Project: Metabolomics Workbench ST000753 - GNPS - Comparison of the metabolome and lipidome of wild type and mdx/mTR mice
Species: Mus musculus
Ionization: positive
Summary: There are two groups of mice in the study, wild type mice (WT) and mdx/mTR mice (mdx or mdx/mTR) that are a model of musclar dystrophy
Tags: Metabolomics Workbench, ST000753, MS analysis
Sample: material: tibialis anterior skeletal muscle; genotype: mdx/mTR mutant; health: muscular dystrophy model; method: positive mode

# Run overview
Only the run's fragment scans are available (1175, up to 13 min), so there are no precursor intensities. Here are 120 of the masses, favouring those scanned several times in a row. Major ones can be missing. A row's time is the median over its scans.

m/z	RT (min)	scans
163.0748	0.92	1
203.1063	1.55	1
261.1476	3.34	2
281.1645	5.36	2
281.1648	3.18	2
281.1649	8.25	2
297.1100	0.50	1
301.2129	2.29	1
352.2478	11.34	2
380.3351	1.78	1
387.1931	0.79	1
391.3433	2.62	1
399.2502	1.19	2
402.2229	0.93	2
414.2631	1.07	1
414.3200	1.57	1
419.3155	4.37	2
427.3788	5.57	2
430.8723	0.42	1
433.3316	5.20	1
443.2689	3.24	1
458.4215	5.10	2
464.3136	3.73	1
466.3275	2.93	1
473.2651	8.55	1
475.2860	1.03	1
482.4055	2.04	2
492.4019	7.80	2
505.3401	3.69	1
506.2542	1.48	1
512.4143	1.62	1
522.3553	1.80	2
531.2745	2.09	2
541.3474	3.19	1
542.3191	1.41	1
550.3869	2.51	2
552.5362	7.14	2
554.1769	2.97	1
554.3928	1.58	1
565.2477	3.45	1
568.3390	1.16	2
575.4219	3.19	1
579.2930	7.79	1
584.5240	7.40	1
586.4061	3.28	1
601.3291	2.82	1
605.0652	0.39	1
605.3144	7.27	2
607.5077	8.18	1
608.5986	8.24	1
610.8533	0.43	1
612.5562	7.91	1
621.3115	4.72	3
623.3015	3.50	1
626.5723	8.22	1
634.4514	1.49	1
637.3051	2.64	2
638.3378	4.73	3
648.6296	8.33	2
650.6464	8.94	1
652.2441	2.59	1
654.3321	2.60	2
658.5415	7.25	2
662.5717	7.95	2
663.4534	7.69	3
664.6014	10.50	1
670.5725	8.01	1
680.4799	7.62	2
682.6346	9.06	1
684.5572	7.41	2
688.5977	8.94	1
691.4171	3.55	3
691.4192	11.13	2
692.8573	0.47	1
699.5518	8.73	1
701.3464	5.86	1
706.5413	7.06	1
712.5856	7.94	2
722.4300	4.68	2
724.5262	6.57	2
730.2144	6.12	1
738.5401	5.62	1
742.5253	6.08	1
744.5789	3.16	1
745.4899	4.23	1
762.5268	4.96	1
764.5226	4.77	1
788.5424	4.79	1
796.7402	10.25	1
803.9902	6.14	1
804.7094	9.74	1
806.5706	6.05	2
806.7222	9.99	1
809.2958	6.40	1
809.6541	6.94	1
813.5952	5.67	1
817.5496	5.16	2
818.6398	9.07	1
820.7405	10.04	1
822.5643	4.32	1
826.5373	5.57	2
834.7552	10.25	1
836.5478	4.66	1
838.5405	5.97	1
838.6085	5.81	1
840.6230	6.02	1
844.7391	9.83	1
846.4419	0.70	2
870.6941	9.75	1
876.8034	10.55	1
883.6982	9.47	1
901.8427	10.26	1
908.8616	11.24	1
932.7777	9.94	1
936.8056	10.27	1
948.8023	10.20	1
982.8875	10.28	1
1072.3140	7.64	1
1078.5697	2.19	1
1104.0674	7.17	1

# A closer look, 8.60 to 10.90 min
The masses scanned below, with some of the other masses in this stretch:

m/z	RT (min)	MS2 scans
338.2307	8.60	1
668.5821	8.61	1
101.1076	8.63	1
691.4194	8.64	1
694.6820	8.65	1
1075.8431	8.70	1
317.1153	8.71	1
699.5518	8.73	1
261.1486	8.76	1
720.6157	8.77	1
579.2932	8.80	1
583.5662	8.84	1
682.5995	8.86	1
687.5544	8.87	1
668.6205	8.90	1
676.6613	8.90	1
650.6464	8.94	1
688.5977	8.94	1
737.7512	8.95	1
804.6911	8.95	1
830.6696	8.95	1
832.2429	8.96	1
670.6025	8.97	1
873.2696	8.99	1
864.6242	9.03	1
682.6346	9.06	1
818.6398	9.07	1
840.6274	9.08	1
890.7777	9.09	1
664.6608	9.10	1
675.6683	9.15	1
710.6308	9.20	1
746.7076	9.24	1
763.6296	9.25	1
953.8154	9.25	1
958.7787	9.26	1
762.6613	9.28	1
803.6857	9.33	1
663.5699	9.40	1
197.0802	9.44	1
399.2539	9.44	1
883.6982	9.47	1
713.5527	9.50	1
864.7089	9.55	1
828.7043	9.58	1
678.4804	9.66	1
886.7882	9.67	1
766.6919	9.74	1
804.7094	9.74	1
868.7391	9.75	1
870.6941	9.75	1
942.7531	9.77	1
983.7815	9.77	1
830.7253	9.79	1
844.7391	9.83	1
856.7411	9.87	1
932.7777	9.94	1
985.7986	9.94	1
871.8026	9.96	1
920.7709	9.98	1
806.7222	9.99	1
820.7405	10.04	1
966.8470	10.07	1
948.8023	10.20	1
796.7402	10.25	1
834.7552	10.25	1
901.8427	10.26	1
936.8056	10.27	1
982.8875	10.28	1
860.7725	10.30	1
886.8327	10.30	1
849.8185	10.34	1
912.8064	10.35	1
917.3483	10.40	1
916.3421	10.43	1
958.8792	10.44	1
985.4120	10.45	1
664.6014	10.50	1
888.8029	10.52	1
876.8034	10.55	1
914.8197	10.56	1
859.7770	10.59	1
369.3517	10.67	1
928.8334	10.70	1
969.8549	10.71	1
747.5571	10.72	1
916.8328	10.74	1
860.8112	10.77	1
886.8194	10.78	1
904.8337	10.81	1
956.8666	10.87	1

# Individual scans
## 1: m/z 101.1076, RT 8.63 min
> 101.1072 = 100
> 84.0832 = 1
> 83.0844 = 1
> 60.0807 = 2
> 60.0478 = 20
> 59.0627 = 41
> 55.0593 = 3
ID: C5H13N2+; most likely C5H12N2 as [M+H]+. No structure assigned.

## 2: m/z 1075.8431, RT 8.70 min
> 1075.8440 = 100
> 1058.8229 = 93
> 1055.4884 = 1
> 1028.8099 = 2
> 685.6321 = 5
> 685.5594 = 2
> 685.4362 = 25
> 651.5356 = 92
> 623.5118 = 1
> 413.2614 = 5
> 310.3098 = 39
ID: Ion formula probably C63H116N2O9P+.
Peak formulas, by exact mass:
  1075.8440: C63H116N2O9P+ (precursor)
  1058.8229: C63H113NO9P+ loss of NH3
  685.4362: C36H64NO9P+•
  310.3098: C20H40NO+
Structure candidates for C63H112NO9P [M+NH4]+, most likely first:
  0.16 CCC=CCC=CCC=CCC=CCC=CCC=CCCC(=O)OC(COC(=O)CCCCCCCCCCCCCCCCC)COP(=O)(O)OCCNC(=O)CCCCCCCCCCCCCCCCC
  0.84 none of these

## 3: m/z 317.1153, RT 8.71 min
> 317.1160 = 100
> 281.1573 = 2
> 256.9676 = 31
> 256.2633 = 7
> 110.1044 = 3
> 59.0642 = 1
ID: Ion formula probably C16H22KO4+. This ion alone may not settle the call.

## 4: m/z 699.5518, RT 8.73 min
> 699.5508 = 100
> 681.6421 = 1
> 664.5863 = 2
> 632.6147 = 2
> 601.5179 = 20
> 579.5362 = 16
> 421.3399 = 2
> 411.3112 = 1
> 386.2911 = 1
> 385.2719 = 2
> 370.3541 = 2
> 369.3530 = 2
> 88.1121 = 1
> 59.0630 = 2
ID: Ion formula probably C42H76NaO6+.
Peak formulas, by exact mass:
  699.5508: C42H76NaO6+ (precursor)
  385.2719: C23H38NaO3+
  369.3530: C27H45+

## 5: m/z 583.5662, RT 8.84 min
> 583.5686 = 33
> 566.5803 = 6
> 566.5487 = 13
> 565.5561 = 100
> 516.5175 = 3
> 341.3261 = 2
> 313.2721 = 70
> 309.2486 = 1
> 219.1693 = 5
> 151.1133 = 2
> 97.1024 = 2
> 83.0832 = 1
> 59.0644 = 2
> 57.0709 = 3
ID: The ion is C37H75O4+.
Peak formulas, by exact mass:
  583.5686: C37H75O4+ (precursor)
  565.5561: C37H73O3+ loss of H2O
  313.2721: C19H37O3+

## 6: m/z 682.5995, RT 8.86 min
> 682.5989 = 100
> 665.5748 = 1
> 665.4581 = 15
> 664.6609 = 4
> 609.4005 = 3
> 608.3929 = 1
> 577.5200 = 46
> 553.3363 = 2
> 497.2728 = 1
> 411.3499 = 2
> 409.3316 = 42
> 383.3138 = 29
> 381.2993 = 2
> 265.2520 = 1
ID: C41H80NO6+; most likely C41H76O6 as [M+NH4]+. No structure assigned.
Peak formulas, by exact mass:
  682.5989: C41H80NO6+ (precursor)
  577.5200: C37H69O4+
  409.3316: C25H45O4+
  383.3138: C23H43O4+

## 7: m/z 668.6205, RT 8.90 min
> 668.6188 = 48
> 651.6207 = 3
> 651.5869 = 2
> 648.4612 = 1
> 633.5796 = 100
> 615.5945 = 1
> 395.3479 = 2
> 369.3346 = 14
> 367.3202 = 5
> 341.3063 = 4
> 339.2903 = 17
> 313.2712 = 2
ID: C41H82NO5+; most likely C41H78O5 as [M+NH4]+. No structure assigned.
Peak formulas, by exact mass:
  668.6188: C41H82NO5+ (precursor)
  633.5796: C41H77O4+ loss of H2O + NH3
  369.3346: C23H45O3+
  367.3202: C23H43O3+
  341.3063: C21H41O3+
  339.2903: C21H39O3+

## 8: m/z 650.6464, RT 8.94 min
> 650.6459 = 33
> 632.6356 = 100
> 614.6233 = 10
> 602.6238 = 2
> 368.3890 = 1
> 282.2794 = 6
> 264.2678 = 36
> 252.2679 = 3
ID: Lipid: Cer 18:1;O2/24:0 (C42H83NO3, [M+H]+).
Peak formulas, by exact mass:
  650.6459: C42H84NO3+ (precursor)
  632.6356: C42H82NO2+ loss of H2O
  614.6233: C42H80NO+ loss of 2 H2O
  282.2794: C18H36NO+
  264.2678: C18H34N+

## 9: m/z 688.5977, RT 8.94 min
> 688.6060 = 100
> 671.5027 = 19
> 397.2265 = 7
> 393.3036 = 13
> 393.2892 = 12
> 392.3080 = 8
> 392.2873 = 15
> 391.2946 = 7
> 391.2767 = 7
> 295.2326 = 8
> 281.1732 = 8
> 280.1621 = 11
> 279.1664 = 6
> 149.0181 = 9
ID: Elutes with scan 8, and the two masses fit one molecule, C42H83NO3, as [M+H]+ there and [M+K]+ here. So this ion is probably C42H83KNO3+.

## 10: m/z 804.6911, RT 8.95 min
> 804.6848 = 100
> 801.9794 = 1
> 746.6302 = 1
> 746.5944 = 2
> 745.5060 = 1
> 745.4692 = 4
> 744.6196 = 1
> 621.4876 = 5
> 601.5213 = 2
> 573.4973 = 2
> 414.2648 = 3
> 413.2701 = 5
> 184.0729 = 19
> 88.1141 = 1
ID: C46H95NO7P+; most likely C46H94NO7P as [M+H]+. No structure assigned. Likely class: Glycerophospholipids.
Peak formulas, by exact mass:
  804.6848: C46H95NO7P+ (precursor)
  621.4876: C34H70O7P+
  184.0729: C5H15NO4P+

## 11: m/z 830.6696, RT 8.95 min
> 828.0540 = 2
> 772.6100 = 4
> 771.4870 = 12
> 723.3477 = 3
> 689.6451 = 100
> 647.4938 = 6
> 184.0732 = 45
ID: The ion is C47H93NO8P+.
Peak formulas, by exact mass:
  689.6451: C45H85O4+
  184.0732: C5H15NO4P+

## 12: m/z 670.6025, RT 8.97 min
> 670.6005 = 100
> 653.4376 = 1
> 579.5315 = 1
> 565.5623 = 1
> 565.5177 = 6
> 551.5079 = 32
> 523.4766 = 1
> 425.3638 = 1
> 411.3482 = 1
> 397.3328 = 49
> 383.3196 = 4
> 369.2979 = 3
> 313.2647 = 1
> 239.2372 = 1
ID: The ion is C40H80NO6+.
Peak formulas, by exact mass:
  670.6005: C40H80NO6+ (precursor)
  565.5177: C36H69O4+
  551.5079: C38H65NO+•
  397.3328: C24H45O4+
  369.2979: C22H41O4+

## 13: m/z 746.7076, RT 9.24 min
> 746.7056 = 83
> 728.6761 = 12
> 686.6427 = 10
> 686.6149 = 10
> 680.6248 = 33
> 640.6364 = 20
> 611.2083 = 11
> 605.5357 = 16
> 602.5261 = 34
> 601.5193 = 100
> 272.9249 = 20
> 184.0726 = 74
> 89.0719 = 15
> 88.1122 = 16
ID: Low-mass fragments fit 89.0719 C3H9N2O+, 88.1122 C5H14N+. No confident formula. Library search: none.

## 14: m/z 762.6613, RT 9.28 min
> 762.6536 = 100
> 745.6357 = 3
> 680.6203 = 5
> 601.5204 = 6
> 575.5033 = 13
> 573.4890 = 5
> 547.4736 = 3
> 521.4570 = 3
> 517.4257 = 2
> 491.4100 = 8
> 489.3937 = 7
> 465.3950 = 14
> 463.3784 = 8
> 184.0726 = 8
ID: Level 4: C47H88NO6+.
Peak formulas, by exact mass:
  762.6536: C47H88NO6+ (precursor)
  745.6357: C47H85O6+ loss of NH3
  680.6203: C42H82NO5+ loss of C5H6O
  601.5204: C39H69O4+
  575.5033: C37H67O4+
  573.4890: C37H65O4+
  547.4736: C35H63O4+
  521.4570: C33H61O4+
  517.4257: C33H57O4+
  491.4100: C31H55O4+
  489.3937: C31H53O4+
  465.3950: C29H53O4+
  463.3784: C29H51O4+

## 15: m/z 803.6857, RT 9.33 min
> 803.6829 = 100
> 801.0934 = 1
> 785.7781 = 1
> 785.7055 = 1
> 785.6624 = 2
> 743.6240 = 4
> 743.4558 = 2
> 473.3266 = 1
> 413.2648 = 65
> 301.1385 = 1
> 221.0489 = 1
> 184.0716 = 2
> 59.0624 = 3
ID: Ion formula probably C49H91N2O6+. This ion alone may not settle the call.
Peak formulas, by exact mass:
  803.6829: C49H91N2O6+ (precursor)
  743.6240: C47H83O6+ loss of C2H8N2
  413.2648: C21H37N2O6+

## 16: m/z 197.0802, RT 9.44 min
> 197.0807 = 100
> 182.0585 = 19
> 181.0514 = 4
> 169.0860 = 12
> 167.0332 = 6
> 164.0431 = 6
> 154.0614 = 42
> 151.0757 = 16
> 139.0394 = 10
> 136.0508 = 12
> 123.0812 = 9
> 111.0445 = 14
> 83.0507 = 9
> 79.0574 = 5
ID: C10H13O4+; most likely C10H12O4 as [M+H]+. No structure assigned.
Peak formulas, by exact mass:
  197.0807: C10H13O4+ (precursor)
  182.0585: C9H10O4+•
  169.0860: C9H13O3+ loss of CO
  167.0332: C8H7O4+ loss of C2H6
  151.0757: C9H11O2+ loss of CH2O2
  139.0394: C7H7O3+ loss of C3H6O
  123.0812: C8H11O+ loss of C2H2O3
  111.0445: C6H7O2+ loss of C4H6O2
Structure candidates for C10H12O4 [M+H]+, most likely first:
  0.07 2,6-dimethoxy-3,5-dimethylcyclohexa-2,5-diene-1,4-dione, COC1=C(C)C(=O)C(C)=C(OC)C1=O
  0.05 Aurantiogliocladin, COC1=C(OC)C(=O)C(C)=C(C)C1=O
  0.04 4,5-dimethoxy-3,6-dimethylcyclohexa-3,5-diene-1,2-dione, COC1=C(C)C(=O)C(=O)C(C)=C1OC
  0.84 none of these

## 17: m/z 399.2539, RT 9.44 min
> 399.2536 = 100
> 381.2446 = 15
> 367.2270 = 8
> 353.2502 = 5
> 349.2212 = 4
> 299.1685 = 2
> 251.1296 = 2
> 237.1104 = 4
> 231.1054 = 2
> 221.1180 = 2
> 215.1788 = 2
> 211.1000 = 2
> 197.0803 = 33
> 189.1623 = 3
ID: The ion is C25H35O4+.
Peak formulas, by exact mass:
  399.2536: C25H35O4+ (precursor)
  381.2446: C25H33O3+ loss of H2O
  367.2270: C24H31O3+ loss of CH4O
  353.2502: C24H33O2+ loss of CH2O2
  251.1296: C14H19O4+
  221.1180: C13H17O3+
  215.1788: C16H23+
  197.0803: C10H13O4+
Structure candidates for C25H34O4 [M+H]+, most likely first:
  0.47 COC1=C(OC)C(=O)C(CCCCCCCCCCc2ccccc2)=C(C)C1=O
  0.53 none of these

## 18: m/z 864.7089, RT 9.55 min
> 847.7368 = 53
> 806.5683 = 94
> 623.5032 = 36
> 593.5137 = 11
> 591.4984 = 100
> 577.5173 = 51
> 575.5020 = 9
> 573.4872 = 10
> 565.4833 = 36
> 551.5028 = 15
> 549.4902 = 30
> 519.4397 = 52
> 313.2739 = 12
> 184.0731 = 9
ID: C55H94NO6+; most likely C55H90O6 as [M+NH4]+. No structure assigned.
Peak formulas, by exact mass:
  623.5032: C41H67O4+
  593.5137: C37H69O5+
  591.4984: C37H67O5+
  577.5173: C37H69O4+
  575.5020: C37H67O4+
  573.4872: C37H65O4+
  565.4833: C35H65O5+
  551.5028: C35H67O4+
  549.4902: C35H65O4+
  519.4397: C33H59O4+
  313.2739: C19H37O3+

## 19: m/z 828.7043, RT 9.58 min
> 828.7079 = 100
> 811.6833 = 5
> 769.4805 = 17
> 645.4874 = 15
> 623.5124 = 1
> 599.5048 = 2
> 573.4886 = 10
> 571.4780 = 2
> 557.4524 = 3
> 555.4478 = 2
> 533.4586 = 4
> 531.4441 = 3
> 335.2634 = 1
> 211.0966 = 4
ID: triacylglycerol; TG 49:5; C52H90O6; [M+NH4]+. Sum composition; the individual chains are not resolved.
Peak formulas, by exact mass:
  828.7079: C52H94NO6+ (precursor)
  811.6833: C52H91O6+ loss of NH3
  599.5048: C39H67O4+
  573.4886: C37H65O4+
  533.4586: C34H61O4+
  531.4441: C34H59O4+
  211.0966: C11H15O4+

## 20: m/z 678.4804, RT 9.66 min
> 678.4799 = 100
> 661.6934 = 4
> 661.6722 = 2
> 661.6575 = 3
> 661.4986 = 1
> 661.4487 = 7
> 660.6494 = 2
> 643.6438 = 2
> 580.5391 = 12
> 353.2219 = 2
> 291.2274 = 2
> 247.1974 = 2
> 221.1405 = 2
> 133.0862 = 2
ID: Ion formula probably C35H68NO11+. This scan alone may not settle the call.

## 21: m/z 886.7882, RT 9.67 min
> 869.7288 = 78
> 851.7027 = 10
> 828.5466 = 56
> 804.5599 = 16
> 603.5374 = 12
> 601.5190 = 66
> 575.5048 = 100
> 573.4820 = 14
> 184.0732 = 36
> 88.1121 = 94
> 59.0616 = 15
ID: Precursor ion composition C56H104NO6+; no structure assigned.
Peak formulas, by exact mass:
  603.5374: C39H71O4+
  601.5190: C39H69O4+
  575.5048: C37H67O4+
  88.1121: C5H14N+

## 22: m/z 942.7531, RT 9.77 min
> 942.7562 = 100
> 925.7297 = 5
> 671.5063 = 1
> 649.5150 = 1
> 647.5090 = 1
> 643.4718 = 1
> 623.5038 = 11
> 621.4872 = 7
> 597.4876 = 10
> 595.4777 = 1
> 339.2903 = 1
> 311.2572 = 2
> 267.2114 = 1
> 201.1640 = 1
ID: Level 3: TG 58:11 | C61H96O6 | [M+NH4]+. Only the total of carbons and double bonds is known.
Peak formulas, by exact mass:
  942.7562: C61H100NO6+ (precursor)
  925.7297: C61H97O6+ loss of NH3
  671.5063: C45H67O4+
  643.4718: C43H63O4+
  623.5038: C41H67O4+
  621.4872: C41H65O4+
  597.4876: C39H65O4+
  339.2903: C21H39O3+
  311.2572: C19H35O3+
  267.2114: C20H27+
  201.1640: C15H21+

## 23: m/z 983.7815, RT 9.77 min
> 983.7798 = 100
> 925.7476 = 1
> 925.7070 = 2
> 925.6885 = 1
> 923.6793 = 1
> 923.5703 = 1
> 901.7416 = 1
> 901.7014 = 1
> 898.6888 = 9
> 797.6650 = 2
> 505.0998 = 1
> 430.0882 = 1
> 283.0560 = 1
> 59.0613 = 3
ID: The ion is C63H103N2O6+. This ion alone may not settle the call.
Peak formulas, by exact mass:
  983.7798: C63H103N2O6+ (precursor)
  925.7070: C59H93N2O6+ loss of C4H10
  901.7014: C57H93N2O6+ loss of C6H10
  898.6888: C58H92NO6+ loss of C5H11N
  797.6650: C51H89O6+
  59.0613: C2H7N2+

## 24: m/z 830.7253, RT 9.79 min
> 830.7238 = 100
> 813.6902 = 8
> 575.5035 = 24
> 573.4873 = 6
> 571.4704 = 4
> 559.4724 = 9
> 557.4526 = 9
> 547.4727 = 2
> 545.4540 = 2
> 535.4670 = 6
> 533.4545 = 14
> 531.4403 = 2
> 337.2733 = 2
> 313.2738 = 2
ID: The ion is C52H96NO6+. Likely class: Glycerolipids.
Peak formulas, by exact mass:
  830.7238: C52H96NO6+ (precursor)
  575.5035: C37H67O4+
  573.4873: C37H65O4+
  571.4704: C37H63O4+
  559.4724: C36H63O4+
  547.4727: C35H63O4+
  545.4540: C35H61O4+
  533.4545: C34H61O4+
  531.4403: C34H59O4+
  337.2733: C21H37O3+
  313.2738: C19H37O3+

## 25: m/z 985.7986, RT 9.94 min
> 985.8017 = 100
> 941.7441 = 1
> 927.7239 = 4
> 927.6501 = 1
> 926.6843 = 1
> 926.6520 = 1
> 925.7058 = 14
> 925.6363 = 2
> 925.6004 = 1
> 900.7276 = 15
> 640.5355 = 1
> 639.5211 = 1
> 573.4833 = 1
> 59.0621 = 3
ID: Ion formula probably C63H105N2O6+. This ion alone may not settle the call.
Peak formulas, by exact mass:
  985.8017: C63H105N2O6+ (precursor)
  927.7239: C59H95N2O6+ loss of C4H10
  900.7276: C62H94NO3+
  573.4833: C32H65N2O6+

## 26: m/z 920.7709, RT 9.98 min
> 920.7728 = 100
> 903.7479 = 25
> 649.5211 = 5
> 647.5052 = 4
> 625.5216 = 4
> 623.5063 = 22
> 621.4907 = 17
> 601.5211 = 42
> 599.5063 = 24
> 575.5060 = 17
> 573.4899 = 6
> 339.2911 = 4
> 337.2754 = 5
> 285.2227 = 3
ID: The ion is C59H102NO6+.
Peak formulas, by exact mass:
  920.7728: C59H102NO6+ (precursor)
  903.7479: C59H99O6+ loss of NH3
  649.5211: C43H69O4+
  647.5052: C43H67O4+
  625.5216: C41H69O4+
  623.5063: C41H67O4+
  621.4907: C41H65O4+
  601.5211: C39H69O4+
  575.5060: C37H67O4+
  573.4899: C37H65O4+
  339.2911: C21H39O3+
  337.2754: C21H37O3+
  285.2227: C20H29O+

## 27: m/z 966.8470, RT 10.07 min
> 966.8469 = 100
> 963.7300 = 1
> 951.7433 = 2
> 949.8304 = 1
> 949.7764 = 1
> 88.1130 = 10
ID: Ion formula probably C62H112NO6+.

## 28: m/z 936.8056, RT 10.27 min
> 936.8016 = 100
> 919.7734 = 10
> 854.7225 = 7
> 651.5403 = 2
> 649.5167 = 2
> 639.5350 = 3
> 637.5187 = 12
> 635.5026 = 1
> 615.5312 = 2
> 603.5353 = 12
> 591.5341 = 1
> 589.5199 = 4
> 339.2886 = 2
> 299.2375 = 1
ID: The ion is C60H106NO6+. Likely class: Glycerolipids.
Peak formulas, by exact mass:
  936.8016: C60H106NO6+ (precursor)
  919.7734: C60H103O6+ loss of NH3
  854.7225: C54H96NO6+ loss of C6H10
  651.5403: C39H73NO6+•
  649.5167: C43H69O4+
  639.5350: C42H71O4+
  637.5187: C42H69O4+
  635.5026: C42H67O4+
  615.5312: C40H71O4+
  603.5353: C39H71O4+
  591.5341: C38H71O4+
  589.5199: C38H69O4+
  339.2886: C21H39O3+
  299.2375: C21H31O+

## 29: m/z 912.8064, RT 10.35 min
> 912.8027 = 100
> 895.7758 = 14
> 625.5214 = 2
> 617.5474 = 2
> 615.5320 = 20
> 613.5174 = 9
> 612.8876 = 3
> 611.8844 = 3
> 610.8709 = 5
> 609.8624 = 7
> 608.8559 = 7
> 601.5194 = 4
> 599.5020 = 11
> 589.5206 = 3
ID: triacylglycerol; TG 55:5; C58H102O6; [M+NH4]+.
Peak formulas, by exact mass:
  912.8027: C58H106NO6+ (precursor)
  895.7758: C58H103O6+ loss of NH3
  625.5214: C41H69O4+
  617.5474: C40H73O4+
  615.5320: C40H71O4+
  613.5174: C40H69O4+
  601.5194: C39H69O4+
  599.5020: C39H67O4+
  589.5206: C38H69O4+

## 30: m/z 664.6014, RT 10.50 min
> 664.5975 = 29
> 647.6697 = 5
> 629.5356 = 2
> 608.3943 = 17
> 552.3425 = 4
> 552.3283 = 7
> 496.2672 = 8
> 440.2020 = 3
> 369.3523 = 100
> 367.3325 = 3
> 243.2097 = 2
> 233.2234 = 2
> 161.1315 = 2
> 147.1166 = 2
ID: Level 3: CE 18:3 | C45H74O2 | [M+NH4]+. Double-bond position and branching are not determined.
Peak formulas, by exact mass:
  664.5975: C45H78NO2+ (precursor)
  369.3523: C27H45+

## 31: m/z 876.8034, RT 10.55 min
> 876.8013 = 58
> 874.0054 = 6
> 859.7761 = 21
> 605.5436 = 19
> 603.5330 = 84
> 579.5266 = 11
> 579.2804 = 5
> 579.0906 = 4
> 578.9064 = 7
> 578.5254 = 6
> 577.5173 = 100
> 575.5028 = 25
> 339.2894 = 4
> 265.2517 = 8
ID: triacylglycerol; TG 52:2; C55H102O6; [M+NH4]+.
Peak formulas, by exact mass:
  876.8013: C55H106NO6+ (precursor)
  859.7761: C55H103O6+ loss of NH3
  603.5330: C39H71O4+
  577.5173: C37H69O4+
  575.5028: C37H67O4+
  265.2517: C18H33O+

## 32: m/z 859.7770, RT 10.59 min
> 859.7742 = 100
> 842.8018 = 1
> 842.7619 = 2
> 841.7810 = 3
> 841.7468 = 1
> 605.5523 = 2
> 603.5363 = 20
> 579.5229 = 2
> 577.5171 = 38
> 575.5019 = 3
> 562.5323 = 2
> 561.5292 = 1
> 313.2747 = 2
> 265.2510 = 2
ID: Comes out with scan 31, and the two masses fit one molecule, C55H102O6, as [M+NH4]+ there and [M+H]+ here. The ion is then C55H103O6+.
Peak formulas, by exact mass:
  859.7742: C55H103O6+ (precursor)
  605.5523: C39H73O4+
  603.5363: C39H71O4+
  577.5171: C37H69O4+
  575.5019: C37H67O4+
  313.2747: C19H37O3+

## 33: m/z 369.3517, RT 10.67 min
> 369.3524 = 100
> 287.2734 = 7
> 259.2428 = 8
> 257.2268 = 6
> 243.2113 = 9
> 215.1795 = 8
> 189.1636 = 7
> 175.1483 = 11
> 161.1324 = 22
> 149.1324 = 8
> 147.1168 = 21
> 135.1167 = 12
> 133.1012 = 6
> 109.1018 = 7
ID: The ion is C27H45+.
Peak formulas, by exact mass:
  369.3524: C27H45+ (precursor)
  287.2734: C21H35+ loss of C6H10
  259.2428: C19H31+
  257.2268: C19H29+
  243.2113: C18H27+
  215.1795: C16H23+
  189.1636: C14H21+
  175.1483: C13H19+
  161.1324: C12H17+
  149.1324: C11H17+
  147.1168: C11H15+
  135.1167: C10H15+
  133.1012: C10H13+
  109.1018: C8H13+

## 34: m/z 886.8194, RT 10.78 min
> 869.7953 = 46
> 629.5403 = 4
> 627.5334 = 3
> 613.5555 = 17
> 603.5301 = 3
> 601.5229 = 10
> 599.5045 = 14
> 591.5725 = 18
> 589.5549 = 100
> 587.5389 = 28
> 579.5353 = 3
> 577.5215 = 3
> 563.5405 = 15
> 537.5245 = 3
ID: Ion formula probably C57H108NO5+.
Peak formulas, by exact mass:
  869.7953: C57H105O5+ loss of NH3
  613.5555: C41H73O3+
  601.5229: C39H69O4+
  591.5725: C39H75O3+
  589.5549: C39H73O3+
  587.5389: C39H71O3+
  563.5405: C37H71O3+

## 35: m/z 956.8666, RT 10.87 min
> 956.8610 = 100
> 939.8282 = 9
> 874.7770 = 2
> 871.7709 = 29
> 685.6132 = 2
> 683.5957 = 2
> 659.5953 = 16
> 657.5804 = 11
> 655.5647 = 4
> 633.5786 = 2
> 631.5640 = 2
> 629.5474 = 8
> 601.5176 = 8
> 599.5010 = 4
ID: The ion is C61H114NO6+. Likely class: Glycerolipids.
Peak formulas, by exact mass:
  956.8610: C61H114NO6+ (precursor)
  871.7709: C56H103O6+ loss of C5H11N
  685.6132: C45H81O4+
  683.5957: C45H79O4+
  659.5953: C43H79O4+
  657.5804: C43H77O4+
  655.5647: C43H75O4+
  633.5786: C41H77O4+
  631.5640: C41H75O4+
  629.5474: C41H73O4+
  601.5176: C39H69O4+
  599.5010: C39H67O4+

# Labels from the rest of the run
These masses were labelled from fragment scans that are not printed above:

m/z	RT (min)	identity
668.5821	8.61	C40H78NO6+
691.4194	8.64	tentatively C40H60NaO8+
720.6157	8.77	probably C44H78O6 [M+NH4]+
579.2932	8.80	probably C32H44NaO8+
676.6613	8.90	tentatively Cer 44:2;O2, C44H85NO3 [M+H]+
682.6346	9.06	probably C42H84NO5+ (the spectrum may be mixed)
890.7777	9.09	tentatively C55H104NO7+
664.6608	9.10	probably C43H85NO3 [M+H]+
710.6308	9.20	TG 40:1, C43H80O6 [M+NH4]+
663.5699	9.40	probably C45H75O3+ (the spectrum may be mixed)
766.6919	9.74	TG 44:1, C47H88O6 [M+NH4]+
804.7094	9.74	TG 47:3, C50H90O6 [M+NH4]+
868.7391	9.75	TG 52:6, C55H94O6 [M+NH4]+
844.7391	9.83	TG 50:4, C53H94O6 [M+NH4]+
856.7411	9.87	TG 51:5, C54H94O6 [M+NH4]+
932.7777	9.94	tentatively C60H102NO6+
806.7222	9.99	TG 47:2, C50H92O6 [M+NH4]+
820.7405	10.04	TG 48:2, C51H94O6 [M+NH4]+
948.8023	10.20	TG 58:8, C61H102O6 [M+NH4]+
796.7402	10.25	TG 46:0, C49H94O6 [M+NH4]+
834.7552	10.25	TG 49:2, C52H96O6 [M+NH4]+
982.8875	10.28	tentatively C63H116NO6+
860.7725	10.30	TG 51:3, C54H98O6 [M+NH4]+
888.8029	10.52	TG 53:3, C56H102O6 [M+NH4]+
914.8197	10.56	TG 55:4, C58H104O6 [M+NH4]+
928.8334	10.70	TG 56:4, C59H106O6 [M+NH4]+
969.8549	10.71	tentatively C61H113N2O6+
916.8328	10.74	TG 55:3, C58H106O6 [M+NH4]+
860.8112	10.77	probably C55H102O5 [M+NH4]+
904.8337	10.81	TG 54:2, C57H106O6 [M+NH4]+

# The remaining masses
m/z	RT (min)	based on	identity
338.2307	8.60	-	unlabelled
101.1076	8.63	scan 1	probably C5H12N2 [M+H]+
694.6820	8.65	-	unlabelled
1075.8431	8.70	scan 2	tentatively C63H116N2O9P+
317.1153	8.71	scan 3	tentatively C16H22KO4+
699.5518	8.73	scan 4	tentatively C42H76NaO6+
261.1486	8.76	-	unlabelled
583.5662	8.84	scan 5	C37H75O4+
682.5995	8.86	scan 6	probably C41H76O6 [M+NH4]+
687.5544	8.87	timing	probably [M+Na]+ of the molecule that gives 682.5995 (C41H76O6)
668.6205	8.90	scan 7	probably C41H78O5 [M+NH4]+
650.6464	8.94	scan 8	Cer 18:1;O2/24:0, C42H83NO3 [M+H]+
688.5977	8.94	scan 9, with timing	probably [M+K]+ of the molecule that gives 650.6464 (Cer 18:1;O2/24:0)
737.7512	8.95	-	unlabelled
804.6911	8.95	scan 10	probably C46H94NO7P [M+H]+
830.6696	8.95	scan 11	C47H93NO8P+
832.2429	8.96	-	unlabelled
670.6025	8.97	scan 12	C40H80NO6+
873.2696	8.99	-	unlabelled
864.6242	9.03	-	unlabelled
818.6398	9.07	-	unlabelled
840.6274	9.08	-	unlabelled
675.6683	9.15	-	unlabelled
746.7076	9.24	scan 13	unlabelled
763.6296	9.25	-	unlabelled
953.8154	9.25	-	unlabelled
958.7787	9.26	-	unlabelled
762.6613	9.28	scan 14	C47H88NO6+
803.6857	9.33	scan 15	tentatively C49H91N2O6+
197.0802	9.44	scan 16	probably C10H12O4 [M+H]+
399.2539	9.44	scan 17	C25H35O4+
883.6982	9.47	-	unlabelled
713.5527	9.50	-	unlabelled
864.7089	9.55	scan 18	probably C55H90O6 [M+NH4]+
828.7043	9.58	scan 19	TG 49:5, C52H90O6 [M+NH4]+
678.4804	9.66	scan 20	tentatively C35H68NO11+
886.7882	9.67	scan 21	C56H104NO6+
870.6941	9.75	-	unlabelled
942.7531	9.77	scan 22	TG 58:11, C61H96O6 [M+NH4]+
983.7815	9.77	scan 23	probably C63H103N2O6+
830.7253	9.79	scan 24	C52H96NO6+
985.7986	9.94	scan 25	tentatively C63H105N2O6+
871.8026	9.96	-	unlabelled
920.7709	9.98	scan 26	C59H102NO6+
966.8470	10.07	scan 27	tentatively C62H112NO6+
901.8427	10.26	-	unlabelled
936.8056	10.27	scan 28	C60H106NO6+
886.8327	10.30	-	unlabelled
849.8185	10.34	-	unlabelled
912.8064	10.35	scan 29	TG 55:5, C58H102O6 [M+NH4]+
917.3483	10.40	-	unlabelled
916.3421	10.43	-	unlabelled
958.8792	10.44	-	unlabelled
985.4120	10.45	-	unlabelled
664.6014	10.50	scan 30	CE 18:3, C45H74O2 [M+NH4]+
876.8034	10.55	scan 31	TG 52:2, C55H102O6 [M+NH4]+
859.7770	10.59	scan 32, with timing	probably [M+H]+ of the molecule that gives 876.8034 (TG 52:2)
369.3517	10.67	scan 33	C27H45+
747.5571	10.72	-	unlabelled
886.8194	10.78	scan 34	tentatively C57H108NO5+
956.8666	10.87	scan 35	C61H114NO6+

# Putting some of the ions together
- At 8.86 min, 2 masses probably come from one molecule, C41H76O6: 682.5995 [M+NH4]+ and 687.5544 [M+Na]+.
- At 8.94 min, 2 masses probably come from one molecule, Cer 18:1;O2/24:0 (C42H83NO3): 650.6464 [M+H]+ and 688.5977 [M+K]+.
- At 10.55 min, 2 masses probably come from one molecule, TG 52:2 (C55H102O6): 876.8034 [M+NH4]+ and 859.7770 [M+H]+.